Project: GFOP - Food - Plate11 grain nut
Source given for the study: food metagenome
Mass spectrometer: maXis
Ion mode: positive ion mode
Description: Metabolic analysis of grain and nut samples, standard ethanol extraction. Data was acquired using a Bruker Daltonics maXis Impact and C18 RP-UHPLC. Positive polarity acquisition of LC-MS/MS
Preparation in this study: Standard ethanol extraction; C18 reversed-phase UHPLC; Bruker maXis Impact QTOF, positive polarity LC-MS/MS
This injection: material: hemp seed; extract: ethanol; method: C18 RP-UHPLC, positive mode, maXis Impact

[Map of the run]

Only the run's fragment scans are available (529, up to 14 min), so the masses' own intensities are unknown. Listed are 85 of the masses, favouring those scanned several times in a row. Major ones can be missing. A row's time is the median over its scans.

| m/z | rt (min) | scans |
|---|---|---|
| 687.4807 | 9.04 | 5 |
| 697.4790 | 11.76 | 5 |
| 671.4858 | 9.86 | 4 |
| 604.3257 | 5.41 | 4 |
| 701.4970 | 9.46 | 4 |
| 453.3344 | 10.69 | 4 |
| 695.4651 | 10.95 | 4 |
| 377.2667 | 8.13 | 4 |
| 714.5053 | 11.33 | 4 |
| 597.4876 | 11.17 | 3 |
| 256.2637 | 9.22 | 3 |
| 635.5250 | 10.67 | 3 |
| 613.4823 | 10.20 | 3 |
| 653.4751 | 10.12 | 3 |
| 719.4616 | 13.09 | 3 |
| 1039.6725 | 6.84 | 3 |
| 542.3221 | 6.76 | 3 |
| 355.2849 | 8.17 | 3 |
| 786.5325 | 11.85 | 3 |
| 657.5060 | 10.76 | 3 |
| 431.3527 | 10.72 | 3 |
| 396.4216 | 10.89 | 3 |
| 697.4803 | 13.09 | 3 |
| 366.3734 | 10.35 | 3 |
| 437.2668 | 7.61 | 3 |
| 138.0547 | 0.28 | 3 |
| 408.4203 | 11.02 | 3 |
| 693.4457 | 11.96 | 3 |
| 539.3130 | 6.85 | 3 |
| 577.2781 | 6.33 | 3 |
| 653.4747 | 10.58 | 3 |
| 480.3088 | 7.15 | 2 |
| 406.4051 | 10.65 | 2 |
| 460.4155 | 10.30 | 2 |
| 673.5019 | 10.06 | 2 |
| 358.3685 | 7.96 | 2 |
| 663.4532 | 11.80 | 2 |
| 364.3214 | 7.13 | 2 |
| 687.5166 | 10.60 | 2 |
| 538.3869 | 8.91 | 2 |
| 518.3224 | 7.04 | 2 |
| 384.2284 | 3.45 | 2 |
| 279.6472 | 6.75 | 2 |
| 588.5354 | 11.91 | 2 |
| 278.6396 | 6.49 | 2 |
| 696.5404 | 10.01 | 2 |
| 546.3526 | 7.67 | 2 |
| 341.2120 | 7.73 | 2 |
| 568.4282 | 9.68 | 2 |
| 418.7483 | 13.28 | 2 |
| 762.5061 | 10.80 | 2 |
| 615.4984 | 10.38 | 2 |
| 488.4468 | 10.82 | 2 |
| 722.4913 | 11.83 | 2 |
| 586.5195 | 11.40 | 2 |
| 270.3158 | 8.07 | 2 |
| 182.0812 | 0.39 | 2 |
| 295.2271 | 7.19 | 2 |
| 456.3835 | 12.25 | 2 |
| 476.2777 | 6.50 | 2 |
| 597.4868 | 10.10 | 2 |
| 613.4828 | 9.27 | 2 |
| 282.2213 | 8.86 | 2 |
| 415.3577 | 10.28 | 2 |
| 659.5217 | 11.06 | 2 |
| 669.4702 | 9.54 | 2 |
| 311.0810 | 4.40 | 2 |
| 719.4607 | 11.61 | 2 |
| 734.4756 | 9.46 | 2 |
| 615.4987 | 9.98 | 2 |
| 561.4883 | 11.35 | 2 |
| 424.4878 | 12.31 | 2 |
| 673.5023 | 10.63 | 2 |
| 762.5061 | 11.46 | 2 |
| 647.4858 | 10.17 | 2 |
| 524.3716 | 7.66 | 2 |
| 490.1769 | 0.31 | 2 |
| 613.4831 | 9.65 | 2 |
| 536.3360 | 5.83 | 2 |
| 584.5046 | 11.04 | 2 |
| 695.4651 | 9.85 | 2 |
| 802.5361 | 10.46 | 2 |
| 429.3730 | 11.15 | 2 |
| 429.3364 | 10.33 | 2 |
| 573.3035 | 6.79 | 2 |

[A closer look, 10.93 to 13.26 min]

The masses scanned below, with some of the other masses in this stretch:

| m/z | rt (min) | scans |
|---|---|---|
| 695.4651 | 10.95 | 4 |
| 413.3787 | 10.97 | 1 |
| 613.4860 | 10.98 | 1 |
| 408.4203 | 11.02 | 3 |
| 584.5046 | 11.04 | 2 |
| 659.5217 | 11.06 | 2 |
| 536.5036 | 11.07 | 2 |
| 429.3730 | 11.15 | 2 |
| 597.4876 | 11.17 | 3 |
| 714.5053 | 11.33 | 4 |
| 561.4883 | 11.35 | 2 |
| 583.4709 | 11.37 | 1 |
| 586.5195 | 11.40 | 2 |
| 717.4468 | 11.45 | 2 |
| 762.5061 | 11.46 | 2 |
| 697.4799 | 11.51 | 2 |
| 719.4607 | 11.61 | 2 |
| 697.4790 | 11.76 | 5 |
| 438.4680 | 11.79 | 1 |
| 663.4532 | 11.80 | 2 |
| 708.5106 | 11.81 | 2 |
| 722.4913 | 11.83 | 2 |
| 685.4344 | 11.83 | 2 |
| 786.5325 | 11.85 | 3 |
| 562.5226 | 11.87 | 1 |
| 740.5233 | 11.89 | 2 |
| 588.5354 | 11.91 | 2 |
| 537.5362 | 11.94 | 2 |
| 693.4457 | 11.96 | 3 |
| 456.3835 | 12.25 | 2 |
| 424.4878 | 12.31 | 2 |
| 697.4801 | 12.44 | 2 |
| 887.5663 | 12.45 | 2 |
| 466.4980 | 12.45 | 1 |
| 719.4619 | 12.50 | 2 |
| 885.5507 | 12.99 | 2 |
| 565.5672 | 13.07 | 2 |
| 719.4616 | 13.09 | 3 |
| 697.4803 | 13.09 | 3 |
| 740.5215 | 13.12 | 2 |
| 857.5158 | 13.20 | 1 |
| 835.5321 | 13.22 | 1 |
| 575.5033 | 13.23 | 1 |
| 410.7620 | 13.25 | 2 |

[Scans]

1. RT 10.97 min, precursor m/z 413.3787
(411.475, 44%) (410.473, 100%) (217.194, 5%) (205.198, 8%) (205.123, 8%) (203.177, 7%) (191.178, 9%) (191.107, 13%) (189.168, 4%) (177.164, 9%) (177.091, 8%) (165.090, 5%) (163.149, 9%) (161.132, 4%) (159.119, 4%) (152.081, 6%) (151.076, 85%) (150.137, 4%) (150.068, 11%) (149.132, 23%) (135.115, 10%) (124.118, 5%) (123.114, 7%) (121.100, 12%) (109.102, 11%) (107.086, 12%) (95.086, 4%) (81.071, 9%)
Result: By mass alone: 151.076 C9H11O2+, 149.132 C11H17+, 109.102 C8H13+, 107.086 C8H11+.

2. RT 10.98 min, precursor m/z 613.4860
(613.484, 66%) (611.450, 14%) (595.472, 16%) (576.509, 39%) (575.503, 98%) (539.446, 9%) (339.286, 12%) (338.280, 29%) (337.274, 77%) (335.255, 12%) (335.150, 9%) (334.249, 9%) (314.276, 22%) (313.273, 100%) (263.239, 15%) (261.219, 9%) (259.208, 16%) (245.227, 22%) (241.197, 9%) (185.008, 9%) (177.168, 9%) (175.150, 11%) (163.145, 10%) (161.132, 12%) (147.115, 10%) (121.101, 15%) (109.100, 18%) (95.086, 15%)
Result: Ion formula probably C39H65O5+. This scan alone may not settle the call.

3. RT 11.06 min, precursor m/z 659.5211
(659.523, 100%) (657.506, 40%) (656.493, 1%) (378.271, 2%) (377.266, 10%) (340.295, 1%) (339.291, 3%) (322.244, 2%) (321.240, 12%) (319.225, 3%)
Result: Composition C39H72NaO6+; not identified further.

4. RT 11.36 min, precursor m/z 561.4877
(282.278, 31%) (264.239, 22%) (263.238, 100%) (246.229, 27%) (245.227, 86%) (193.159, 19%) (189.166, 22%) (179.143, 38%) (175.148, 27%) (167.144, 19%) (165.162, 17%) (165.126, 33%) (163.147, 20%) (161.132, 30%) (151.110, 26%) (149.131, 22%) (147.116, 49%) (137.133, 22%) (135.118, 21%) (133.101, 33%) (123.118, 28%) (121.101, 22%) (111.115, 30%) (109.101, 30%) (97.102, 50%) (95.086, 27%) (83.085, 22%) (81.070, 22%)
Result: Composition C36H65O4+; not identified further. (p = 1.00).
Peak formulas, by exact mass: 81.070 C6H9+; 83.085 C6H11+; 95.086 C7H11+; 97.102 C7H13+; 109.101 C8H13+; 121.101 C9H13+; 133.101 C10H13+; 135.118 C10H15+; 137.133 C10H17+; 147.116 C11H15+; 161.132 C12H17+; 163.147 C12H19+; 175.148 C13H19+; 179.143 C12H19O+; 193.159 C13H21O+; 245.227 C18H29+

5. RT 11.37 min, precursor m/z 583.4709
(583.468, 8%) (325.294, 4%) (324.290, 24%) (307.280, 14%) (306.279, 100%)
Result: Composition C36H64NaO4+; not identified further. Another ion of the same compound would help confirm this. Some main peaks are unassigned, so the spectrum may be mixed.

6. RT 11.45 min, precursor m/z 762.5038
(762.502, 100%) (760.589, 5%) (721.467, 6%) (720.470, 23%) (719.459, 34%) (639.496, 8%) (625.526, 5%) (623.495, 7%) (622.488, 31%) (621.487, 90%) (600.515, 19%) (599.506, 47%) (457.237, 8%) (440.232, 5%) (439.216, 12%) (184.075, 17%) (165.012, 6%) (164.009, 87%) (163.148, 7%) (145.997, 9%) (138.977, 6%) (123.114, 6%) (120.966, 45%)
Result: Composition C41H74NNaO8P+; not identified further. (p = 0.95).
Peak formulas, by exact mass: 145.997 C2H6NNaO3P+; 163.148 C12H19+; 184.075 C12H10NO+; 719.459 C39H69NaO8P+ (loss of C2H5N); 720.470 C39H70NaO8P+•; 762.502 C41H74NNaO8P+ precursor

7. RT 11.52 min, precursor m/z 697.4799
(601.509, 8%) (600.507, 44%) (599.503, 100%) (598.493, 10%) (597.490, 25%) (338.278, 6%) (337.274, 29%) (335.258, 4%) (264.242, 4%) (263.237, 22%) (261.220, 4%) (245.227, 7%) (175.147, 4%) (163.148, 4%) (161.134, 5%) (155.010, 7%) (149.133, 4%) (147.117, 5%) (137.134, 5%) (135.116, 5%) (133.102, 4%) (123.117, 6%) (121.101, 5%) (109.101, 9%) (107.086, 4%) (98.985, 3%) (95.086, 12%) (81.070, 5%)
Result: C39H70O8P+; most likely C39H69O8P as [M+H]+. No structure assigned. (p = 0.85).
Peak formulas, by exact mass: 81.070 C6H9+; 95.086 C7H11+; 107.086 C8H11+; 109.101 C8H13+; 121.101 C9H13+; 123.117 C9H15+; 135.116 C10H15+; 147.117 C11H15+; 155.010 C3H8O5P+; 163.148 C12H19+; 175.147 C13H19+; 245.227 C18H29+; 263.237 C18H31O+; 337.274 C21H37O3+; 599.503 C39H67O4+ (loss of H3PO4)

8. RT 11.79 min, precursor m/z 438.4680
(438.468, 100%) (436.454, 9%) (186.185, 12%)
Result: C29H60NO+; most likely C29H59NO as [M+H]+. No structure assigned. (p = 0.82).
Ranked candidates for C29H59NO [M+H]+: CCCCCCCCCCCCCCCCCCNC(=O)CCCCCCCCCC (in silico) 14%; N-heptyldocosanamide, CCCCCCCCCCCCCCCCCCCCCC(=O)NCCCCCCC 4%; nonacosanamide, CCCCCCCCCCCCCCCCCCCCCCCCCCCCC(N)=O 4%; none of these 78%
Peak formulas, by exact mass: 186.185 C11H24NO+; 438.468 C29H60NO+ precursor

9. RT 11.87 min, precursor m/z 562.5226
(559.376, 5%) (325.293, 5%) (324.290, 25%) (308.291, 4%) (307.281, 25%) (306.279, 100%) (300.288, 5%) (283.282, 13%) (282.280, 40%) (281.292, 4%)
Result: C36H68NO3+; most likely C36H67NO3 as [M+H]+. No structure assigned. (p = 0.73).
Ranked candidates for C36H67NO3 [M+H]+: CCCCCC=CCC=CCCCCCCCC(=O)NCCOC(=O)CCCCCCCCCCCCCCC (in silico) 15%; 2-(hexadecanoylamino)ethyl (9Z,12Z)-octadeca-9,12-dienoate, CCCCCC=CCC=CCCCCCCCC(=O)OCCNC(=O)CCCCCCCCCCCCCCC 3%; none of these 82%
Peak formulas, by exact mass: 282.280 C18H36NO+; 306.279 C20H36NO+; 324.290 C20H38NO2+

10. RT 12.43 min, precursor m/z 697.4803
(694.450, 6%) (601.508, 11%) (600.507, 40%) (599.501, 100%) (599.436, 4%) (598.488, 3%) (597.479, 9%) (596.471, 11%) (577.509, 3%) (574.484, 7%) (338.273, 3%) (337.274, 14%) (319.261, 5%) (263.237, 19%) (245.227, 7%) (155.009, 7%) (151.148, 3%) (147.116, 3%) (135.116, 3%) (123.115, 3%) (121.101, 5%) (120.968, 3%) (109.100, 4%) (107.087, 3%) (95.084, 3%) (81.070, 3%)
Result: A weak lead: PA 36:4, C39H69O8P, [M+H]+. Another ion of the same compound would help confirm this. (p = 0.51).
Peak formulas, by exact mass: 121.101 C9H13+; 155.009 C3H8O5P+; 245.227 C18H29+; 263.237 C18H31O+; 337.274 C21H37O3+; 599.501 C39H67O4+ (loss of H3PO4)

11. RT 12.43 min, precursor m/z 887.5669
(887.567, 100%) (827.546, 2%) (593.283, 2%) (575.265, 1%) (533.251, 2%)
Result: C55H75N4O6+; most likely C55H74N4O6 as [M+H]+. No structure assigned. (p = 0.74).
Peak formulas, by exact mass: 533.251 C30H35N3O6+•; 575.265 C35H35N4O4+; 827.546 C53H71N4O4+ (loss of C2H4O2); 887.567 C55H75N4O6+ precursor

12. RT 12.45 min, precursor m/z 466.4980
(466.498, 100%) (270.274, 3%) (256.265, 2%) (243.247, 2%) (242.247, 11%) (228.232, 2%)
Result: [M+H]+ of C31H63NO; a weak lead is N-tetradecylheptadecanamide, CCCCCCCCCCCCCCCCC(=O)NCCCCCCCCCCCCCC or something close to it. This scan alone may not settle the call. (p = 0.61).
Peak formulas, by exact mass: 228.232 C14H30NO+; 242.247 C15H32NO+; 466.498 C31H64NO+ precursor

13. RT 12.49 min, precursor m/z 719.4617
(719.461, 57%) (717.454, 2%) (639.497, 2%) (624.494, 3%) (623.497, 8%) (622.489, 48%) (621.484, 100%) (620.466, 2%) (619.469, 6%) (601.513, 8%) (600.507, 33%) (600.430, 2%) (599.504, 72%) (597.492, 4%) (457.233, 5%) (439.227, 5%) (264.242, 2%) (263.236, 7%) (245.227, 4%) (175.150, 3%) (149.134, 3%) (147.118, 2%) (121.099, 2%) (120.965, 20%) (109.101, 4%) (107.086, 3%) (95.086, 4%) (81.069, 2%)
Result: Comes out with scan 10, and together they fit one molecule, C39H69O8P, as [M+H]+ there and [M+Na]+ here. The ion is then C39H69NaO8P+.

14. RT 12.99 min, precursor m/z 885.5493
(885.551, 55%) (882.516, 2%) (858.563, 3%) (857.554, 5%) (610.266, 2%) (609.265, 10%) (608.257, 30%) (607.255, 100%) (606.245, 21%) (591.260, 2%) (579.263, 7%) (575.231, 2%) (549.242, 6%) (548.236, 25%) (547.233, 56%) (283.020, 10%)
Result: C55H73N4O6+; most likely C55H72N4O6 as [M+H]+. No structure assigned. (p = 0.90).
Peak formulas, by exact mass: 547.233 C33H31N4O4+; 606.245 C35H34N4O6+•; 607.255 C35H35N4O6+; 857.554 C54H73N4O5+ (loss of CO); 885.551 C55H73N4O6+ precursor

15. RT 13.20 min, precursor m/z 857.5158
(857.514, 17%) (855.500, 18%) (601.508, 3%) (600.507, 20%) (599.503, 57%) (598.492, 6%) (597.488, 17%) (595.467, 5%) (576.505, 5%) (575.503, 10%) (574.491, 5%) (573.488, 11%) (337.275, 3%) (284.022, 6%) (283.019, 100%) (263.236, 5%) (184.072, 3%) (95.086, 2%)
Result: [M+Na]+ of PI 34:2, C43H79O13P. (p = 0.96).
Peak formulas, by exact mass: 263.236 C18H31O+; 283.019 C6H13NaO9P+; 573.488 C37H65O4+; 575.503 C37H67O4+; 597.488 C39H65O4+; 599.503 C39H67O4+; 857.514 C43H79NaO13P+ precursor

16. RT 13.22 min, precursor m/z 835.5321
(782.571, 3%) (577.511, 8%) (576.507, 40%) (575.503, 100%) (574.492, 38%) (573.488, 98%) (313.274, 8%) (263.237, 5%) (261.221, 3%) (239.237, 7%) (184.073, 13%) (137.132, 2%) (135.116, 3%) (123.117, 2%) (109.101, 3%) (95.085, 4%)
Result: Comes out with scan 15, and together they fit one molecule, C43H79O13P, as [M+Na]+ there and [M+H]+ here. So this ion is probably C43H80O13P+.
Peak formulas, by exact mass: 239.237 C16H31O+; 263.237 C18H31O+; 313.274 C19H37O3+; 573.488 C37H65O4+; 575.503 C37H67O4+

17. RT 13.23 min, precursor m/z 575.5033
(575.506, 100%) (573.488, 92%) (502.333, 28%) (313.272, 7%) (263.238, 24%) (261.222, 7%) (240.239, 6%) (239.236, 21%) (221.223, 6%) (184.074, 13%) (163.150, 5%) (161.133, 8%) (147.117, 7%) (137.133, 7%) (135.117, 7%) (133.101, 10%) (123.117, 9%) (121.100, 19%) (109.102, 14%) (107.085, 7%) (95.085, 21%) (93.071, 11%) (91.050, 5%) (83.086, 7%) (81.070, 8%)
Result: Ion formula probably C37H67O4+. The call may need more than this one scan.

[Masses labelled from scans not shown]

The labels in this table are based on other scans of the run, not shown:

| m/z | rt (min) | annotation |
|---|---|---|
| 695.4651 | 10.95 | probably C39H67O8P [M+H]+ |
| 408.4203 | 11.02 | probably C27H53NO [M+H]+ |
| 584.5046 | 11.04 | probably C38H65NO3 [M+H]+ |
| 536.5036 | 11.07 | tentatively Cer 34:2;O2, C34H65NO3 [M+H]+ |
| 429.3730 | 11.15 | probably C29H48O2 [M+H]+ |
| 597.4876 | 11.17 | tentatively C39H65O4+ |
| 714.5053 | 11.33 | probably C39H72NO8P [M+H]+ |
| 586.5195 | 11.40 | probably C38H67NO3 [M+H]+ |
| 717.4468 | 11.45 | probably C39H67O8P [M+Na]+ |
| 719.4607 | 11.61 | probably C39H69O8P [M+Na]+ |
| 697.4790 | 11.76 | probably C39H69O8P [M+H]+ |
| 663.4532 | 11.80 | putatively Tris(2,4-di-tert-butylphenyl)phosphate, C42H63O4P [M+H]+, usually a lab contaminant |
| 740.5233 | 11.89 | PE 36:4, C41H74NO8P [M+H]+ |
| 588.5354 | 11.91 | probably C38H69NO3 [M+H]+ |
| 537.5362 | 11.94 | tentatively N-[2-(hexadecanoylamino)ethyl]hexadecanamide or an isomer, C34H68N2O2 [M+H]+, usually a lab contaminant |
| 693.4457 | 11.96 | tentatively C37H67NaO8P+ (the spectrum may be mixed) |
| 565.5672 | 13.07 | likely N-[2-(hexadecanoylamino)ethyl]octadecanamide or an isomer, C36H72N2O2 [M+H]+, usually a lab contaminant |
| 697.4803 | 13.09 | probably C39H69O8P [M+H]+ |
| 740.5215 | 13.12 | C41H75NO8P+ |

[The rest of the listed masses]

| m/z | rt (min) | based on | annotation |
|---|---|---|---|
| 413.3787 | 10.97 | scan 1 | not assigned |
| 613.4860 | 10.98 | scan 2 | tentatively C39H65O5+ |
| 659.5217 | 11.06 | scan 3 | probably C39H72NaO6+ |
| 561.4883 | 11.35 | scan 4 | C36H65O4+ |
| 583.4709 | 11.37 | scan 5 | probably C36H64NaO4+ (the spectrum may be mixed) |
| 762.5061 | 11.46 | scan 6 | C41H74NNaO8P+ |
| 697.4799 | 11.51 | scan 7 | probably C39H69O8P [M+H]+ |
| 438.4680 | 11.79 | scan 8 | probably C29H59NO [M+H]+ |
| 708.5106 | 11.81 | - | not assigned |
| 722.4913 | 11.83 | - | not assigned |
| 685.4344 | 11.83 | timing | probably [M+Na]+ of the molecule that gives 663.4532 (putatively Tris(2,4-di-tert-butylphenyl)phosphate), usually a lab contaminant |
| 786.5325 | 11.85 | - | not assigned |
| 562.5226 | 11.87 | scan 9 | probably C36H67NO3 [M+H]+ |
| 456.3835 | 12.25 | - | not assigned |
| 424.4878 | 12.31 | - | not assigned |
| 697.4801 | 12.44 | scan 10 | tentatively PA 36:4, C39H69O8P [M+H]+ |
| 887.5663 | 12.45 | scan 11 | probably C55H74N4O6 [M+H]+ |
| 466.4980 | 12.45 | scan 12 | tentatively N-tetradecylheptadecanamide or an isomer, C31H63NO [M+H]+, usually a lab contaminant |
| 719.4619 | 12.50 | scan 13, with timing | probably [M+Na]+ of the molecule that gives 697.4801 (tentatively PA 36:4) |
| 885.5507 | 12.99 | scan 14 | probably C55H72N4O6 [M+H]+ |
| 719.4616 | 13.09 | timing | probably [M+Na]+ of the molecule that gives 697.4803 (C39H69O8P) |
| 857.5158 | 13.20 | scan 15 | PI 34:2, C43H79O13P [M+Na]+ |
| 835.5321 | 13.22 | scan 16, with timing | probably [M+H]+ of the molecule that gives 857.5158 (PI 34:2) |
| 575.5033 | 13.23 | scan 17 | tentatively C37H67O4+ |
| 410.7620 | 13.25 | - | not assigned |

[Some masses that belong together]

- At 11.80 min, 2 masses probably come from one molecule, putatively Tris(2,4-di-tert-butylphenyl)phosphate (C42H63O4P), usually a lab contaminant: 663.4532 [M+H]+ and 685.4344 [M+Na]+.
- At 12.44 min, 2 masses probably come from one molecule, tentatively PA 36:4 (C39H69O8P): 697.4801 [M+H]+ and 719.4619 [M+Na]+.
- At 13.09 min, 2 masses probably come from one molecule, C39H69O8P: 697.4803 [M+H]+ and 719.4616 [M+Na]+.
- At 13.20 min, 2 masses probably come from one molecule, PI 34:2 (C43H79O13P): 857.5158 [M+Na]+ and 835.5321 [M+H]+.